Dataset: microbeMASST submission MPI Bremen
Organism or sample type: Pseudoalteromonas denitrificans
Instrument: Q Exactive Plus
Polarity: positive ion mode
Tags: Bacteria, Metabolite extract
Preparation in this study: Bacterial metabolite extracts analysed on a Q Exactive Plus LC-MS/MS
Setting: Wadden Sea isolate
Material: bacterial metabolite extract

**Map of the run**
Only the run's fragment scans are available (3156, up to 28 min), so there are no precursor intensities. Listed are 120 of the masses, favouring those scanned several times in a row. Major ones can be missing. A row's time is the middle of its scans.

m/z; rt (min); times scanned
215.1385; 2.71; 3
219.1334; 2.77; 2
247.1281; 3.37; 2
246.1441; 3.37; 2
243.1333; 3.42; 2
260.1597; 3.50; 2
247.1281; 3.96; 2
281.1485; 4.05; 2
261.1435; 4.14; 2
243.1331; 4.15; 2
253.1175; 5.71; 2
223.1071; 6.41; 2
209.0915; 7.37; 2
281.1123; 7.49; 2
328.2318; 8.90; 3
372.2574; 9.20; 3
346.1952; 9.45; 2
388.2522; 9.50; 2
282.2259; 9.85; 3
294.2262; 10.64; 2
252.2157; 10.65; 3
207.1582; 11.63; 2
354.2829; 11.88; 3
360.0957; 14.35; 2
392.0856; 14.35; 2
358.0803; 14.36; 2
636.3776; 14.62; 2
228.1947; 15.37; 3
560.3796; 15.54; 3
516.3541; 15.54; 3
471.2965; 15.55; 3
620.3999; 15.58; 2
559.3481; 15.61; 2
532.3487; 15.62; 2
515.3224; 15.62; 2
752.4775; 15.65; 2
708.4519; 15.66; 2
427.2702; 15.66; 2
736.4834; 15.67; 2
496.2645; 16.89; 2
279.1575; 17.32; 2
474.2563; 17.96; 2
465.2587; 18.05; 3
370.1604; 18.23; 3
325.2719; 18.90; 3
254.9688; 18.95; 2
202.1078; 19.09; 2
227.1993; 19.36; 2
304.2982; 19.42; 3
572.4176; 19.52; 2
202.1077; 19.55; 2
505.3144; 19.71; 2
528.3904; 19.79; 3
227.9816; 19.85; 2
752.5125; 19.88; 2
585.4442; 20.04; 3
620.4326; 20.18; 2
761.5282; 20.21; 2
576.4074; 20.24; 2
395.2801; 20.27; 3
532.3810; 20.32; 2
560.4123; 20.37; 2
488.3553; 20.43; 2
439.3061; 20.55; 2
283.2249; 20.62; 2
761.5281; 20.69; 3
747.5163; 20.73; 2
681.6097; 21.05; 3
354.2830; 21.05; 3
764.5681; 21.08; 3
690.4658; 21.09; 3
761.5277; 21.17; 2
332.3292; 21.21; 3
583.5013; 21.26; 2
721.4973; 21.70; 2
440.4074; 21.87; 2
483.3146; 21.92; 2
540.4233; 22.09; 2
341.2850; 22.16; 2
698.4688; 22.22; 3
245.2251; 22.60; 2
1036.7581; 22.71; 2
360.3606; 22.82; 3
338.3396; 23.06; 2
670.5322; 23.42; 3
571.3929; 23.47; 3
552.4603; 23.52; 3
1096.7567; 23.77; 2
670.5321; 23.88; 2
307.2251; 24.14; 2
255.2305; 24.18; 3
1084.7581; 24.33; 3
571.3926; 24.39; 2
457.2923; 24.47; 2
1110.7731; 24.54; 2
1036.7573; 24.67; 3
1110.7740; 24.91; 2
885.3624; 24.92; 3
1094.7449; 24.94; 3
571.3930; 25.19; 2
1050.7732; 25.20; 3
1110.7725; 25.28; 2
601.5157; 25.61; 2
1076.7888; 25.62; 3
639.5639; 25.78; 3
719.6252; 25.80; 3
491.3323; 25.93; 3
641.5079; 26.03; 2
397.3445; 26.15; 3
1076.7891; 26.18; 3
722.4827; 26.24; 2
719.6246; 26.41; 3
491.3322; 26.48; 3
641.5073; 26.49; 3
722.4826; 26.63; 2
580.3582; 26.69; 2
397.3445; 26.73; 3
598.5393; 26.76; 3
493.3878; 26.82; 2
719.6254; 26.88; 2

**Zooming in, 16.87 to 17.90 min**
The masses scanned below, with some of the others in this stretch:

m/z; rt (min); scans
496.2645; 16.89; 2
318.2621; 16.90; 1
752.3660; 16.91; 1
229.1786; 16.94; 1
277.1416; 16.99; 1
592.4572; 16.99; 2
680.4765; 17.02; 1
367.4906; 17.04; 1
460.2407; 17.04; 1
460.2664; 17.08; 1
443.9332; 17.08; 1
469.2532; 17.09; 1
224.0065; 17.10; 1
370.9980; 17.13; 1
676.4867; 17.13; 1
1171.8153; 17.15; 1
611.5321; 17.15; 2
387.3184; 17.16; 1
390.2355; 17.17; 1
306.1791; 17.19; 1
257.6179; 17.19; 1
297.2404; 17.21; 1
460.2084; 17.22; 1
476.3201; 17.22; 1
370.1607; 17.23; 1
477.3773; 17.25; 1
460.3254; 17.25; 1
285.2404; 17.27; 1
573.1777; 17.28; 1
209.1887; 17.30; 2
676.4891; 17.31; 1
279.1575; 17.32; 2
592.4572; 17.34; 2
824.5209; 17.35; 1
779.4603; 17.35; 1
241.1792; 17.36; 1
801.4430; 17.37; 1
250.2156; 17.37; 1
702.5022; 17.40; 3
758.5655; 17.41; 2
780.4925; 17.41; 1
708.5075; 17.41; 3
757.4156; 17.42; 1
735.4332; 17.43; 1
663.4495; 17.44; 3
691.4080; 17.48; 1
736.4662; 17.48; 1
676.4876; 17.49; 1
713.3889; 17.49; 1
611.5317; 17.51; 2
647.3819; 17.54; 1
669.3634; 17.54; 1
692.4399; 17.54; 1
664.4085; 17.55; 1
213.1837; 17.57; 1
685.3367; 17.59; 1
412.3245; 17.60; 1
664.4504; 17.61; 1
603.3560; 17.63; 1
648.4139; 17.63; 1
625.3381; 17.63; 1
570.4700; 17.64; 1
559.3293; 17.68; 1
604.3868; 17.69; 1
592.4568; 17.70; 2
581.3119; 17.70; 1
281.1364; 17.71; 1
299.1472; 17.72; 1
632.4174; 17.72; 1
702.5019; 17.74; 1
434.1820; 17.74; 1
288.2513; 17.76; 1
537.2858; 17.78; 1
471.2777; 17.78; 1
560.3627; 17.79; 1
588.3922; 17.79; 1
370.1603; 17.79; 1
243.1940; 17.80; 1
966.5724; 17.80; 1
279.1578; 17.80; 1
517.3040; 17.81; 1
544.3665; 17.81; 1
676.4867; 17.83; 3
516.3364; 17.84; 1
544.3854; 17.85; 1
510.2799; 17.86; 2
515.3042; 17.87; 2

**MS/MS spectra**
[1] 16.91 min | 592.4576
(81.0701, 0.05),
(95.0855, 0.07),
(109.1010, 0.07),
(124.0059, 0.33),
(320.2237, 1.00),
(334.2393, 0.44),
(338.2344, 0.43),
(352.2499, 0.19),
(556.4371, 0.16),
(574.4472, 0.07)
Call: C32H66NO6S+; most likely C32H65NO6S as [M+H]+. No structure assigned.
Assigned peaks: 81.0701: C6H9+ | 95.0855: C7H11+ | 109.1010: C8H13+ | 124.0059: C2H6NO3S+ | 320.2237: C16H34NO3S+ | 334.2393: C17H36NO3S+ | 338.2344: C16H36NO4S+ | 352.2499: C17H38NO4S+ | 556.4371: C32H62NO4S+ (loss of 2 H2O) | 574.4472: C32H64NO5S+ (loss of H2O)
Candidates for C32H65NO6S [M+H]+, with the chance of each: 0.23 CC(C)CCCCCCCCCCCC(O)C(CS(=O)(=O)O)NC(=O)C(O)CCCCCCCCCCC(C)C | 0.03 CCCCCCCCCCCCCCC(O)C(CS(=O)(=O)O)NC(=O)C(O)CCCCCCCCCCCCC | 0.74 none of these

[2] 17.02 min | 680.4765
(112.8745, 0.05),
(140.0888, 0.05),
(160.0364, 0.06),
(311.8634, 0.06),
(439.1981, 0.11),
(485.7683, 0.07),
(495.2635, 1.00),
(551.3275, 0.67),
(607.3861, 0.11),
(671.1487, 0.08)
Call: Ion formula probably C42H67NO4P+. This ion alone may not settle the call.
Assigned peaks: 495.2635: C30H40O4P+ | 551.3275: C34H48O4P+

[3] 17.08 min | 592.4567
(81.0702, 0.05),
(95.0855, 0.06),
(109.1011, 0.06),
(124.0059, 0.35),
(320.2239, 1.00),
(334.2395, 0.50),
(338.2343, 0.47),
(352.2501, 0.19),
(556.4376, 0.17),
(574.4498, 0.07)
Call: C32H66NO6S+; most likely C32H65NO6S as [M+H]+. No structure assigned.
Assigned peaks: 81.0702: C6H9+ | 95.0855: C7H11+ | 109.1011: C8H13+ | 124.0059: C2H6NO3S+ | 320.2239: C16H34NO3S+ | 334.2395: C17H36NO3S+ | 338.2343: C16H36NO4S+ | 352.2501: C17H38NO4S+ | 556.4376: C32H62NO4S+ (loss of 2 H2O) | 574.4498: C32H64NO5S+ (loss of H2O)
Candidates for C32H65NO6S [M+H]+, with the chance of each: 0.10 CCCCCCCCCCCCCCC(O)C(=O)NC(CS(=O)(=O)O)C(O)CCCCCCCCCCCCC | 0.90 none of these

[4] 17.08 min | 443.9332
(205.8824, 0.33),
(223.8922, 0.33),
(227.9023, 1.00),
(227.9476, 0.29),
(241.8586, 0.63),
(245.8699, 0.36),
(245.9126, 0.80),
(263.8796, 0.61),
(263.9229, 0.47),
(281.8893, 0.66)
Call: No annotation.

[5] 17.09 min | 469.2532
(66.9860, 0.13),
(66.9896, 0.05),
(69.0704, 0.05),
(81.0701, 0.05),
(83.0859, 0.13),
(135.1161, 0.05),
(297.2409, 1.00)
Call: Tentatively the lipid LPG 15:1 (C21H41O9P, [M+H]+).
Assigned peaks: 69.0704: C5H9+ | 81.0701: C6H9+ | 83.0859: C6H11+ | 135.1161: C10H15+ | 297.2409: C18H33O3+

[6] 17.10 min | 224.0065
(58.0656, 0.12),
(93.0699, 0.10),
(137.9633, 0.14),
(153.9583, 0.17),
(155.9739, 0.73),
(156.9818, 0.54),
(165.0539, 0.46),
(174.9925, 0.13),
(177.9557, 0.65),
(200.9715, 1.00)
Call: Likely inorganic or metal-containing ion.

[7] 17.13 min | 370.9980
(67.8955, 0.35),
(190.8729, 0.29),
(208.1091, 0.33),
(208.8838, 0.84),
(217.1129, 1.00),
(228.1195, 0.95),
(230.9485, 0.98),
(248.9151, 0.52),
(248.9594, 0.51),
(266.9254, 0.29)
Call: Likely inorganic or metal-containing ion.

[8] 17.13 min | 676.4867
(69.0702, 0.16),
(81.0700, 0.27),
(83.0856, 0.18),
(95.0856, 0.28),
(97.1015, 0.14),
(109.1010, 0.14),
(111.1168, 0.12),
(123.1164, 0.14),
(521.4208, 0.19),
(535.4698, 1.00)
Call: PE 31:1, C36H70NO8P, [M+H]+; phosphatidylethanolamine by its class-specific fragments.
Assigned peaks: 69.0702: C5H9+ | 81.0700: C6H9+ | 83.0856: C6H11+ | 95.0856: C7H11+ | 97.1015: C7H13+ | 109.1010: C8H13+ | 111.1168: C8H15+ | 123.1164: C9H15+ | 521.4208: C32H57O5+ | 535.4698: C34H63O4+

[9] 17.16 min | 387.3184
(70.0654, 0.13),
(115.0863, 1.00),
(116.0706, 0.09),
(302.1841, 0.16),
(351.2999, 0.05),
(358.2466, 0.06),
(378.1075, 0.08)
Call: Likely 3-hydroxyhexadecanoyl ornithine, CCCCCCCCCCCCCC(O)CC(=O)NC(CCCN)C(=O)O or a close isomer (C21H42N2O4, [M+H]+).
Assigned peaks: 70.0654: C4H8N+ | 115.0863: C5H11N2O+ | 116.0706: C5H10NO2+ | 351.2999: C21H39N2O2+ (loss of 2 H2O)
Candidates for C21H42N2O4 [M+H]+, with the chance of each: 0.46 3-hydroxyhexadecanoyl ornithine, CCCCCCCCCCCCCC(O)CC(=O)NC(CCCN)C(=O)O | 0.54 none of these

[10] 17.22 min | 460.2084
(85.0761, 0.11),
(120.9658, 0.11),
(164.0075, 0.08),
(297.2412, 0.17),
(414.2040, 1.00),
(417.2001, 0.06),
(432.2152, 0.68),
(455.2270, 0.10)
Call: Mass differences fit CO to 432.2152, CH2O2 to 414.2040. Tentative formulas, best first: C20H34N3O7S+ 0.66. If right, neutral C20H33N3O7S, [M+H]+. Under C20H34N3O7S+: peaks explained: 432.2152 C19H34N3O6S+, 414.2040 C19H32N3O5S+, 297.2412 C18H33O3+, 85.0761 C4H9N2+.

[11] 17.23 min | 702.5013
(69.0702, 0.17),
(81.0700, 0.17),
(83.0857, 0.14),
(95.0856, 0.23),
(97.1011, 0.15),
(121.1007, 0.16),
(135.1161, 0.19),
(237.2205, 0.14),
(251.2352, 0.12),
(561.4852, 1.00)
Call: Fragments are those of a phosphatidylethanolamine. Mass fits PE 33:2, C38H72NO8P, as [M+H]+. Only the total of carbons and double bonds is known.
Assigned peaks: 69.0702: C5H9+ | 81.0700: C6H9+ | 83.0857: C6H11+ | 95.0856: C7H11+ | 97.1011: C7H13+ | 121.1007: C9H13+ | 135.1161: C10H15+ | 237.2205: C16H29O+ | 561.4852: C36H65O4+

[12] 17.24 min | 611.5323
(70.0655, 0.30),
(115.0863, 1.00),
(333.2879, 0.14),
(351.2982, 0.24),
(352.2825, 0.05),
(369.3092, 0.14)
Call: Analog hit: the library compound | CCCCCCCCCCCCCCC(=O)OC(CCCCCCC)CCCCCCC(=O)NC(CCCN)C(=O)O | [M+H]+ | delta +14.0157 | +CH2. So [M+H]+ of C36H70N2O5. Likely change: one more CH2 (methylated form or homolog). The link is tentative.
Assigned peaks: 70.0655: C4H8N+ | 115.0863: C5H11N2O+ | 333.2879: C21H37N2O+ | 352.2825: C21H38NO3+ | 369.3092: C21H41N2O3+

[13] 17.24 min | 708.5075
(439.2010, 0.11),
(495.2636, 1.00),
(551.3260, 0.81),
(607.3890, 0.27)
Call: Tentative formulas, best first: C44H71NO4P+ 0.09.

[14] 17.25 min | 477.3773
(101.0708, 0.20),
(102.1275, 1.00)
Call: Fragments with one fitting formula: 102.1275 C6H16N+, 101.0708 C4H9N2O+. Tentative formulas, best first: C27H49N4O3+ 0.19.

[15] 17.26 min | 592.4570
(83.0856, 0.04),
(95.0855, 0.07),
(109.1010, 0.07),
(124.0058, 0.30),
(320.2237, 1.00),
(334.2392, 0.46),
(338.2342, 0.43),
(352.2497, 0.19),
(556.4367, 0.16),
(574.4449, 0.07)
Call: C32H66NO6S+; most likely C32H65NO6S as [M+H]+. No structure assigned. Likely class: Fatty Acyls.
Assigned peaks: 83.0856: C6H11+ | 95.0855: C7H11+ | 109.1010: C8H13+ | 124.0058: C2H6NO3S+ | 320.2237: C16H34NO3S+ | 334.2392: C17H36NO3S+ | 338.2342: C16H36NO4S+ | 352.2497: C17H38NO4S+ | 556.4367: C32H62NO4S+ (loss of 2 H2O)
Candidates for C32H65NO6S [M+H]+, with the chance of each: 0.10 CCCCCCCCCCCCCCC(O)C(=O)NC(CS(=O)(=O)O)C(O)CCCCCCCCCCCCC | 0.90 none of these

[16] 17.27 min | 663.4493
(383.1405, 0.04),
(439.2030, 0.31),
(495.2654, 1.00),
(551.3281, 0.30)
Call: [M+H]+, C42H63O4P, CC(C)(C)c1ccc(OP(=O)(Oc2ccc(C(C)(C)C)cc2C(C)(C)C)Oc2ccc(C(C)(C)C)cc2C(C)(C)C)c(C(C)(C)C)c1, Tris(2,4-di-tert-butylphenyl)phosphate [level 2] Regioisomers cannot be ruled out by MS2.
Assigned peaks: 383.1405: C22H24O4P+ | 439.2030: C26H32O4P+ | 495.2654: C30H40O4P+ | 551.3281: C34H48O4P+

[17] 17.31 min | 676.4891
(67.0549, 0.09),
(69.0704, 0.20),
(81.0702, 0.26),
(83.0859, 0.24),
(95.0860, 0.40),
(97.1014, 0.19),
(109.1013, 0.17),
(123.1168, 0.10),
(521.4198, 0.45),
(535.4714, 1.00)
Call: PE 31:1, C36H70NO8P, [M+H]+; phosphatidylethanolamine by its class-specific fragments. Sum composition; the individual chains are not resolved.
Assigned peaks: 67.0549: C5H7+ | 69.0704: C5H9+ | 81.0702: C6H9+ | 83.0859: C6H11+ | 95.0860: C7H11+ | 97.1014: C7H13+ | 109.1013: C8H13+ | 123.1168: C9H15+ | 521.4198: C32H57O5+ | 535.4714: C34H63O4+

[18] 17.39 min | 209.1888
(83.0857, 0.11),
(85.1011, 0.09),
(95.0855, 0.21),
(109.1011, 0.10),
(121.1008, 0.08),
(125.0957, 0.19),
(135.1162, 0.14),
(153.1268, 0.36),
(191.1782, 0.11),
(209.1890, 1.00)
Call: The ion is C14H25O+.
Assigned peaks: 83.0857: C6H11+ | 85.1011: C6H13+ | 95.0855: C7H11+ | 109.1011: C8H13+ | 121.1008: C9H13+ (loss of C5H12O) | 125.0957: C8H13O+ (loss of C6H12) | 135.1162: C10H15+ (loss of C4H10O) | 153.1268: C10H17O+ (loss of C4H8) | 191.1782: C14H23+ (loss of H2O) | 209.1890: C14H25O+ (precursor)

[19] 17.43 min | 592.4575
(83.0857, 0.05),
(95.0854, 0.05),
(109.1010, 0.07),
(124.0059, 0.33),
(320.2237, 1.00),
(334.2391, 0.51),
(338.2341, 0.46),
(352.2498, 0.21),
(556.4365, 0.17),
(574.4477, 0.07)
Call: C32H66NO6S+; most likely C32H65NO6S as [M+H]+. No structure assigned. Likely class: Fatty Acyls.
Assigned peaks: 83.0857: C6H11+ | 95.0854: C7H11+ | 109.1010: C8H13+ | 124.0059: C2H6NO3S+ | 320.2237: C16H34NO3S+ | 334.2391: C17H36NO3S+ | 338.2341: C16H36NO4S+ | 352.2498: C17H38NO4S+ | 556.4365: C32H62NO4S+ (loss of 2 H2O) | 574.4477: C32H64NO5S+ (loss of H2O)
Candidates for C32H65NO6S [M+H]+, with the chance of each: 0.23 CC(C)CCCCCCCCCCCC(O)C(CS(=O)(=O)O)NC(=O)C(O)CCCCCCCCCCC(C)C | 0.03 CCCCCCCCCCCCCCC(O)C(CS(=O)(=O)O)NC(=O)C(O)CCCCCCCCCCCCC | 0.74 none of these

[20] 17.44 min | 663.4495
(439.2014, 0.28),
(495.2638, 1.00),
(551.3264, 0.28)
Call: Tris(2,4-di-tert-butylphenyl)phosphate, C42H63O4P, [M+H]+, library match (level 2). SMILES CC(C)(C)c1ccc(OP(=O)(Oc2ccc(C(C)(C)C)cc2C(C)(C)C)Oc2ccc(C(C)(C)C)cc2C(C)(C)C)c(C(C)(C)C)c1.
Assigned peaks: 439.2014: C26H32O4P+ | 495.2638: C30H40O4P+ | 551.3264: C34H48O4P+

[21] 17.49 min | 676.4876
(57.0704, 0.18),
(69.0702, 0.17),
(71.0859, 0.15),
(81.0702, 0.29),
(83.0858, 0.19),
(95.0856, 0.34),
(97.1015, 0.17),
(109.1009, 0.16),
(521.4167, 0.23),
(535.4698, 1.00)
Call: Lipid: PE 31:1 (C36H70NO8P, [M+H]+).
Assigned peaks: 57.0704: C4H9+ | 69.0702: C5H9+ | 71.0859: C5H11+ | 81.0702: C6H9+ | 83.0858: C6H11+ | 95.0856: C7H11+ | 97.1015: C7H13+ | 109.1009: C8H13+ | 521.4167: C32H57O5+ | 535.4698: C34H63O4+

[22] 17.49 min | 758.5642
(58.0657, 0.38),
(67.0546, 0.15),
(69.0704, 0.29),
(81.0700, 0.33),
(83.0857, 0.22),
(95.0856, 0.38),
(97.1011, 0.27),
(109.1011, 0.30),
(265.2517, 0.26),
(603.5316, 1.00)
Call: C42H81NO8P+; most likely C42H80NO8P as [M+H]+. No structure assigned.
Assigned peaks: 58.0657: C3H8N+ | 67.0546: C5H7+ | 69.0704: C5H9+ | 81.0700: C6H9+ | 83.0857: C6H11+ | 95.0856: C7H11+ | 97.1011: C7H13+ | 109.1011: C8H13+ | 265.2517: C18H33O+ | 603.5316: C39H71O4+

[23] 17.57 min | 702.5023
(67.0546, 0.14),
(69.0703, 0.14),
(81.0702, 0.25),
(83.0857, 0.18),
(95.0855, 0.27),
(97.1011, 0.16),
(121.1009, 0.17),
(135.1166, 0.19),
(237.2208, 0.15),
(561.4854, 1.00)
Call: PE 33:2, C38H72NO8P, [M+H]+; phosphatidylethanolamine by its class-specific fragments. Sum composition; the individual chains are not resolved.
Assigned peaks: 67.0546: C5H7+ | 69.0703: C5H9+ | 81.0702: C6H9+ | 83.0857: C6H11+ | 95.0855: C7H11+ | 97.1011: C7H13+ | 121.1009: C9H13+ | 135.1166: C10H15+ | 237.2208: C16H29O+ | 561.4854: C36H65O4+

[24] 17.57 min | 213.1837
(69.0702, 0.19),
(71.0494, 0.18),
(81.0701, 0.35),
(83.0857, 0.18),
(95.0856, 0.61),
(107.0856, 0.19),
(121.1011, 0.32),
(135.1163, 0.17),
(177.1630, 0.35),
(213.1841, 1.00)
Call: The ion is C13H25O2+.
Assigned peaks: 69.0702: C5H9+ | 71.0494: C4H7O+ | 81.0701: C6H9+ | 83.0857: C6H11+ | 95.0856: C7H11+ | 107.0856: C8H11+ | 135.1163: C10H15+ | 177.1630: C13H21+ (loss of 2 H2O) | 213.1841: C13H25O2+ (precursor)

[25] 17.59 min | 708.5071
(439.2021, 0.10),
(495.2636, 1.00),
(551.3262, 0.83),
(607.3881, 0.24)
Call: Tentative formulas, best first: C46H66N3O3+ 0.15.

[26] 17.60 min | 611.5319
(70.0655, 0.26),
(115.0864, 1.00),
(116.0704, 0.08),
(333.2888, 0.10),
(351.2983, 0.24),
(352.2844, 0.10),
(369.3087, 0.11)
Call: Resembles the [M+H]+ spectrum of a known compound (CCCCCCCCCCCCCCC(=O)OC(CCCCCCC)CCCCCCC(=O)NC(CCCN)C(=O)O, m/z 597.5201); the precursor differs by +CH2. So [M+H]+ of C36H70N2O5. Probably one more CH2 (methylated form or homolog); the site is not known. The link is tentative.
Assigned peaks: 70.0655: C4H8N+ | 115.0864: C5H11N2O+ | 116.0704: C5H10NO2+ | 333.2888: C21H37N2O+ | 351.2983: C21H39N2O2+ | 352.2844: C21H38NO3+

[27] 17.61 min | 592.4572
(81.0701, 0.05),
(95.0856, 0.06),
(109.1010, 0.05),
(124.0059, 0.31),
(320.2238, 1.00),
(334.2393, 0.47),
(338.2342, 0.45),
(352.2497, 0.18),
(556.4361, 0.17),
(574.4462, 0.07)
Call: C32H66NO6S+; most likely C32H65NO6S as [M+H]+. No structure assigned.
Assigned peaks: 81.0701: C6H9+ | 95.0856: C7H11+ | 109.1010: C8H13+ | 124.0059: C2H6NO3S+ | 320.2238: C16H34NO3S+ | 334.2393: C17H36NO3S+ | 338.2342: C16H36NO4S+ | 352.2497: C17H38NO4S+ | 556.4361: C32H62NO4S+ (loss of 2 H2O) | 574.4462: C32H64NO5S+ (loss of H2O)
Candidates for C32H65NO6S [M+H]+, with the chance of each: 0.23 CC(C)CCCCCCCCCCCC(O)C(CS(=O)(=O)O)NC(=O)C(O)CCCCCCCCCCC(C)C | 0.03 CCCCCCCCCCCCCCC(O)C(CS(=O)(=O)O)NC(=O)C(O)CCCCCCCCCCCCC | 0.74 none of these

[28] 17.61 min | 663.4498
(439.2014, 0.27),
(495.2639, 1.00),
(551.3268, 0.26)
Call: Tris(2,4-di-tert-butylphenyl)phosphate, C42H63O4P, [M+H]+, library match (level 2). SMILES CC(C)(C)c1ccc(OP(=O)(Oc2ccc(C(C)(C)C)cc2C(C)(C)C)Oc2ccc(C(C)(C)C)cc2C(C)(C)C)c(C(C)(C)C)c1 Stereochemistry is not determined.
Assigned peaks: 439.2014: C26H32O4P+ | 495.2639: C30H40O4P+ | 551.3268: C34H48O4P+

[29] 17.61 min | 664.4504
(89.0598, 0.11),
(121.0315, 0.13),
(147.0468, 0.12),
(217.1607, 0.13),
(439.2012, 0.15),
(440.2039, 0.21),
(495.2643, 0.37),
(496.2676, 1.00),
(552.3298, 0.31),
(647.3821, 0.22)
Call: Ion formula probably C42H64O4P+. What was isolated is the M+1 isotope of that ion.

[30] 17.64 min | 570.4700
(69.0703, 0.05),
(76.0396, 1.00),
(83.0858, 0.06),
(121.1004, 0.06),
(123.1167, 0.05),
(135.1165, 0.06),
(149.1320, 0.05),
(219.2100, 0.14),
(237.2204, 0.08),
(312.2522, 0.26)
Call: C33H64NO6+; most likely C33H63NO6 as [M+H]+. No structure assigned.
Assigned peaks: 69.0703: C5H9+ | 76.0396: C2H6NO2+ | 83.0858: C6H11+ | 121.1004: C9H13+ | 123.1167: C9H15+ | 135.1165: C10H15+ | 149.1320: C11H17+ | 219.2100: C16H27+ | 237.2204: C16H29O+ | 312.2522: C18H34NO3+

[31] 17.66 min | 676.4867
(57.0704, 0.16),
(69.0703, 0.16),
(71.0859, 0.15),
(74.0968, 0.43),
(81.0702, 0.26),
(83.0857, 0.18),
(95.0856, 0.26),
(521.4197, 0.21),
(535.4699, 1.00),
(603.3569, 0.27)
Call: Fragments are those of a phosphatidylethanolamine. Mass fits PE 31:1, C36H70NO8P, as [M+H]+. Sum composition; the individual chains are not resolved.
Assigned peaks: 57.0704: C4H9+ | 69.0703: C5H9+ | 71.0859: C5H11+ | 74.0968: C4H12N+ | 81.0702: C6H9+ | 83.0857: C6H11+ | 95.0856: C7H11+ | 521.4197: C32H57O5+ | 535.4699: C34H63O4+

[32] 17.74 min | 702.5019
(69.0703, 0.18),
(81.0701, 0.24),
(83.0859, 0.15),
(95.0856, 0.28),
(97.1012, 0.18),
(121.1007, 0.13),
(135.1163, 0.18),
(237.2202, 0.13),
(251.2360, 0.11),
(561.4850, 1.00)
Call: phosphatidylethanolamine; PE 33:2; C38H72NO8P; [M+H]+. Sum composition; the individual chains are not resolved.
Assigned peaks: 69.0703: C5H9+ | 81.0701: C6H9+ | 83.0859: C6H11+ | 95.0856: C7H11+ | 97.1012: C7H13+ | 121.1007: C9H13+ | 135.1163: C10H15+ | 237.2202: C16H29O+ | 251.2360: C17H31O+ | 561.4850: C36H65O4+

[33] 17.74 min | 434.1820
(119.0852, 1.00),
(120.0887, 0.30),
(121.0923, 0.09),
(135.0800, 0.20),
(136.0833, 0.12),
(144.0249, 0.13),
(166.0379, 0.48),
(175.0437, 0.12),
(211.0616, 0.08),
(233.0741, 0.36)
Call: Fragments with one fitting formula: 119.0852 C9H11+.

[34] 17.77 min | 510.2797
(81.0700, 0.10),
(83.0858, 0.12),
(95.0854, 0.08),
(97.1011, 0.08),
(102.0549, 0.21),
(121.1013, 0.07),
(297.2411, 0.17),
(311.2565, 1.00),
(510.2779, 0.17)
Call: Likely the lipid LPS 17:1 (C23H44NO9P, [M+H]+).
Assigned peaks: 81.0700: C6H9+ | 83.0858: C6H11+ | 95.0854: C7H11+ | 97.1011: C7H13+ | 102.0549: C4H8NO2+ | 121.1013: C9H13+ | 297.2411: C18H33O3+ | 311.2565: C19H35O3+ | 510.2779: C23H45NO9P+ (precursor)

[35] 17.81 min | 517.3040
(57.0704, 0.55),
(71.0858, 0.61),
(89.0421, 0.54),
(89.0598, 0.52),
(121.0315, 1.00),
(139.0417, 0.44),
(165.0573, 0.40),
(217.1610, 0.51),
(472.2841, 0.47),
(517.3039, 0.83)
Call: Mass differences fit CH3NO to 472.2841. Fragments with one fitting formula: 89.0598 C4H9O2+, 71.0858 C5H11+, 57.0704 C4H9+. Often a marker: 89.0598 (polyethylene glycol unit); isomers are possible.

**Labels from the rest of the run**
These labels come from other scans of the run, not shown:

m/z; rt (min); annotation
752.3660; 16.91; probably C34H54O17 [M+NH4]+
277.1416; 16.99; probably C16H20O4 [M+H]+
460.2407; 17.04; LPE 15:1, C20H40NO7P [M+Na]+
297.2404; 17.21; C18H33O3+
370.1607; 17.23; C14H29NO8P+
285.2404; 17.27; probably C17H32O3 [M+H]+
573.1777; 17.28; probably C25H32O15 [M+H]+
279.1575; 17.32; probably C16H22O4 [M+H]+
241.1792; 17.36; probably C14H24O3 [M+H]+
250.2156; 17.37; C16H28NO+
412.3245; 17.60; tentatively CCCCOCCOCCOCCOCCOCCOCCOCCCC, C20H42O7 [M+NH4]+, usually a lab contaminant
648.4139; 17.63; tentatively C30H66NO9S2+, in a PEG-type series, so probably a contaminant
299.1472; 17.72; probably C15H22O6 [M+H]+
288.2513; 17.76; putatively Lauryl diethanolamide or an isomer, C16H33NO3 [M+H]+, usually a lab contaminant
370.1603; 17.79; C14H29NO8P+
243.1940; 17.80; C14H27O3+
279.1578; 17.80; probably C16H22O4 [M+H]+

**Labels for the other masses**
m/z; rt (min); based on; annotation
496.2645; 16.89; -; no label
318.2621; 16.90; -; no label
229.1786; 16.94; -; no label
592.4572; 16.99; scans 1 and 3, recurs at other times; probably C32H65NO6S [M+H]+ (perhaps background, or a peak's tail)
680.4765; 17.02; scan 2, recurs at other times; tentatively C42H67NO4P+ (perhaps background, or a peak's tail)
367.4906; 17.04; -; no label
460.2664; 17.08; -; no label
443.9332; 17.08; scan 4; no label
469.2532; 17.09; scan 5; tentatively LPG 15:1, C21H41O9P [M+H]+
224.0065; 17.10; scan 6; probably an inorganic or metal-containing ion
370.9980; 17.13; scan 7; probably an inorganic or metal-containing ion
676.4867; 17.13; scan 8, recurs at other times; PE 31:1, C36H70NO8P [M+H]+ (perhaps background, or a peak's tail)
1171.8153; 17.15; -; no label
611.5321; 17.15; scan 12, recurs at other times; probably C36H70N2O5 [M+H]+ (perhaps background, or a peak's tail)
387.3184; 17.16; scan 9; likely 3-hydroxyhexadecanoyl ornithine or an isomer, C21H42N2O4 [M+H]+
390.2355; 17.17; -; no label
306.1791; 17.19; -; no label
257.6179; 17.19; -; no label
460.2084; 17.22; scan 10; no label
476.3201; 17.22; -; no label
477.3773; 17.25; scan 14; no label
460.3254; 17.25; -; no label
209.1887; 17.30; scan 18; C14H25O+
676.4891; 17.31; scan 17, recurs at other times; PE 31:1, C36H70NO8P [M+H]+ (perhaps background, or a peak's tail)
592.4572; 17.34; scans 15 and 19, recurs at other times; probably C32H65NO6S [M+H]+ (perhaps background, or a peak's tail)
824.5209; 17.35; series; probably a PEG-type polymer or detergent, in a series with steps of C2H4O
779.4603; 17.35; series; probably a PEG-type polymer or detergent, in a series with steps of C2H4O
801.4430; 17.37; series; probably a PEG-type polymer or detergent, in a series with steps of C2H4O
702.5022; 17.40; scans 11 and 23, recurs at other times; PE 33:2, C38H72NO8P [M+H]+ (perhaps background, or a peak's tail)
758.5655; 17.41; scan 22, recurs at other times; probably C42H80NO8P [M+H]+ (perhaps background, or a peak's tail)
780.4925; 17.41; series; probably a PEG-type polymer or detergent, in a series with steps of C2H4O
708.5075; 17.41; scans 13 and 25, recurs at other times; no label (perhaps background, or a peak's tail)
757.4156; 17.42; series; probably a PEG-type polymer or detergent, in a series with steps of C2H4O
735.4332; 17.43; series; probably a PEG-type polymer or detergent, in a series with steps of C2H4O
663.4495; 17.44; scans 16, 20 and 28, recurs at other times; putatively Tris(2,4-di-tert-butylphenyl)phosphate, C42H63O4P [M+H]+, usually a lab contaminant (perhaps background, or a peak's tail)
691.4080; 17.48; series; probably a PEG-type polymer or detergent, in a series with steps of C2H4O
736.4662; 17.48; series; probably a PEG-type polymer or detergent, in a series with steps of C2H4O
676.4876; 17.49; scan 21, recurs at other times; PE 31:1, C36H70NO8P [M+H]+ (perhaps background, or a peak's tail)
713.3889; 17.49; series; probably a PEG-type polymer or detergent, in a series with steps of C2H4O
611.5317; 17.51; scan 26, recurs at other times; probably C36H70N2O5 [M+H]+ (perhaps background, or a peak's tail)
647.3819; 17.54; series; probably a PEG-type polymer or detergent, in a series with steps of C2H4O
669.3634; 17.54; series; probably a PEG-type polymer or detergent, in a series with steps of C2H4O
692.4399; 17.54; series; probably a PEG-type polymer or detergent, in a series with steps of C2H4O
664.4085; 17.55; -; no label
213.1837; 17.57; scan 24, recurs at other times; C13H25O2+ (perhaps background, or a peak's tail)
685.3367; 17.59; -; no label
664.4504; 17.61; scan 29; perhaps an isotope peak of C42H64O4P+
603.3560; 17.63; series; probably a PEG-type polymer or detergent, in a series with steps of C2H4O
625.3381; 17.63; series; probably a PEG-type polymer or detergent, in a series with steps of C2H4O
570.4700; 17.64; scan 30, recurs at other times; probably C33H63NO6 [M+H]+ (perhaps background, or a peak's tail)
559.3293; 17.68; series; probably a PEG-type polymer or detergent, in a series with steps of C2H4O
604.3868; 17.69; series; probably a PEG-type polymer or detergent, in a series with steps of C2H4O
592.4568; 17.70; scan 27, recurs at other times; probably C32H65NO6S [M+H]+ (perhaps background, or a peak's tail)
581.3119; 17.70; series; probably a PEG-type polymer or detergent, in a series with steps of C2H4O
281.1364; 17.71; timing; probably [M+H-H2O]+ of the molecule that gives 299.1472 (C15H22O6)
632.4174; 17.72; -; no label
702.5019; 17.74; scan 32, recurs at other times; PE 33:2, C38H72NO8P [M+H]+ (perhaps background, or a peak's tail)
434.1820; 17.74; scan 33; no label
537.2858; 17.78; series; probably a PEG-type polymer or detergent, in a series with steps of C2H4O
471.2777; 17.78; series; probably a PEG-type polymer or detergent, in a series with steps of C2H4O
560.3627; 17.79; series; probably a PEG-type polymer or detergent, in a series with steps of C2H4O
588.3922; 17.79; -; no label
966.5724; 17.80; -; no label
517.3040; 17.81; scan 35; no label
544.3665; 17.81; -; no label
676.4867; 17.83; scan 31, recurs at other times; PE 31:1, C36H70NO8P [M+H]+ (perhaps background, or a peak's tail)
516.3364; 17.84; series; probably a PEG-type polymer or detergent, in a series with steps of C2H4O
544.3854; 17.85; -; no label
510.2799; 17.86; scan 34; likely LPS 17:1, C23H44NO9P [M+H]+
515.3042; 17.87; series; probably a PEG-type polymer or detergent, in a series with steps of C2H4O

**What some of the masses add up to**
- At 17.72 min, 2 masses probably come from one molecule, C15H22O6: 299.1472 [M+H]+ and 281.1364 [M+H-H2O]+.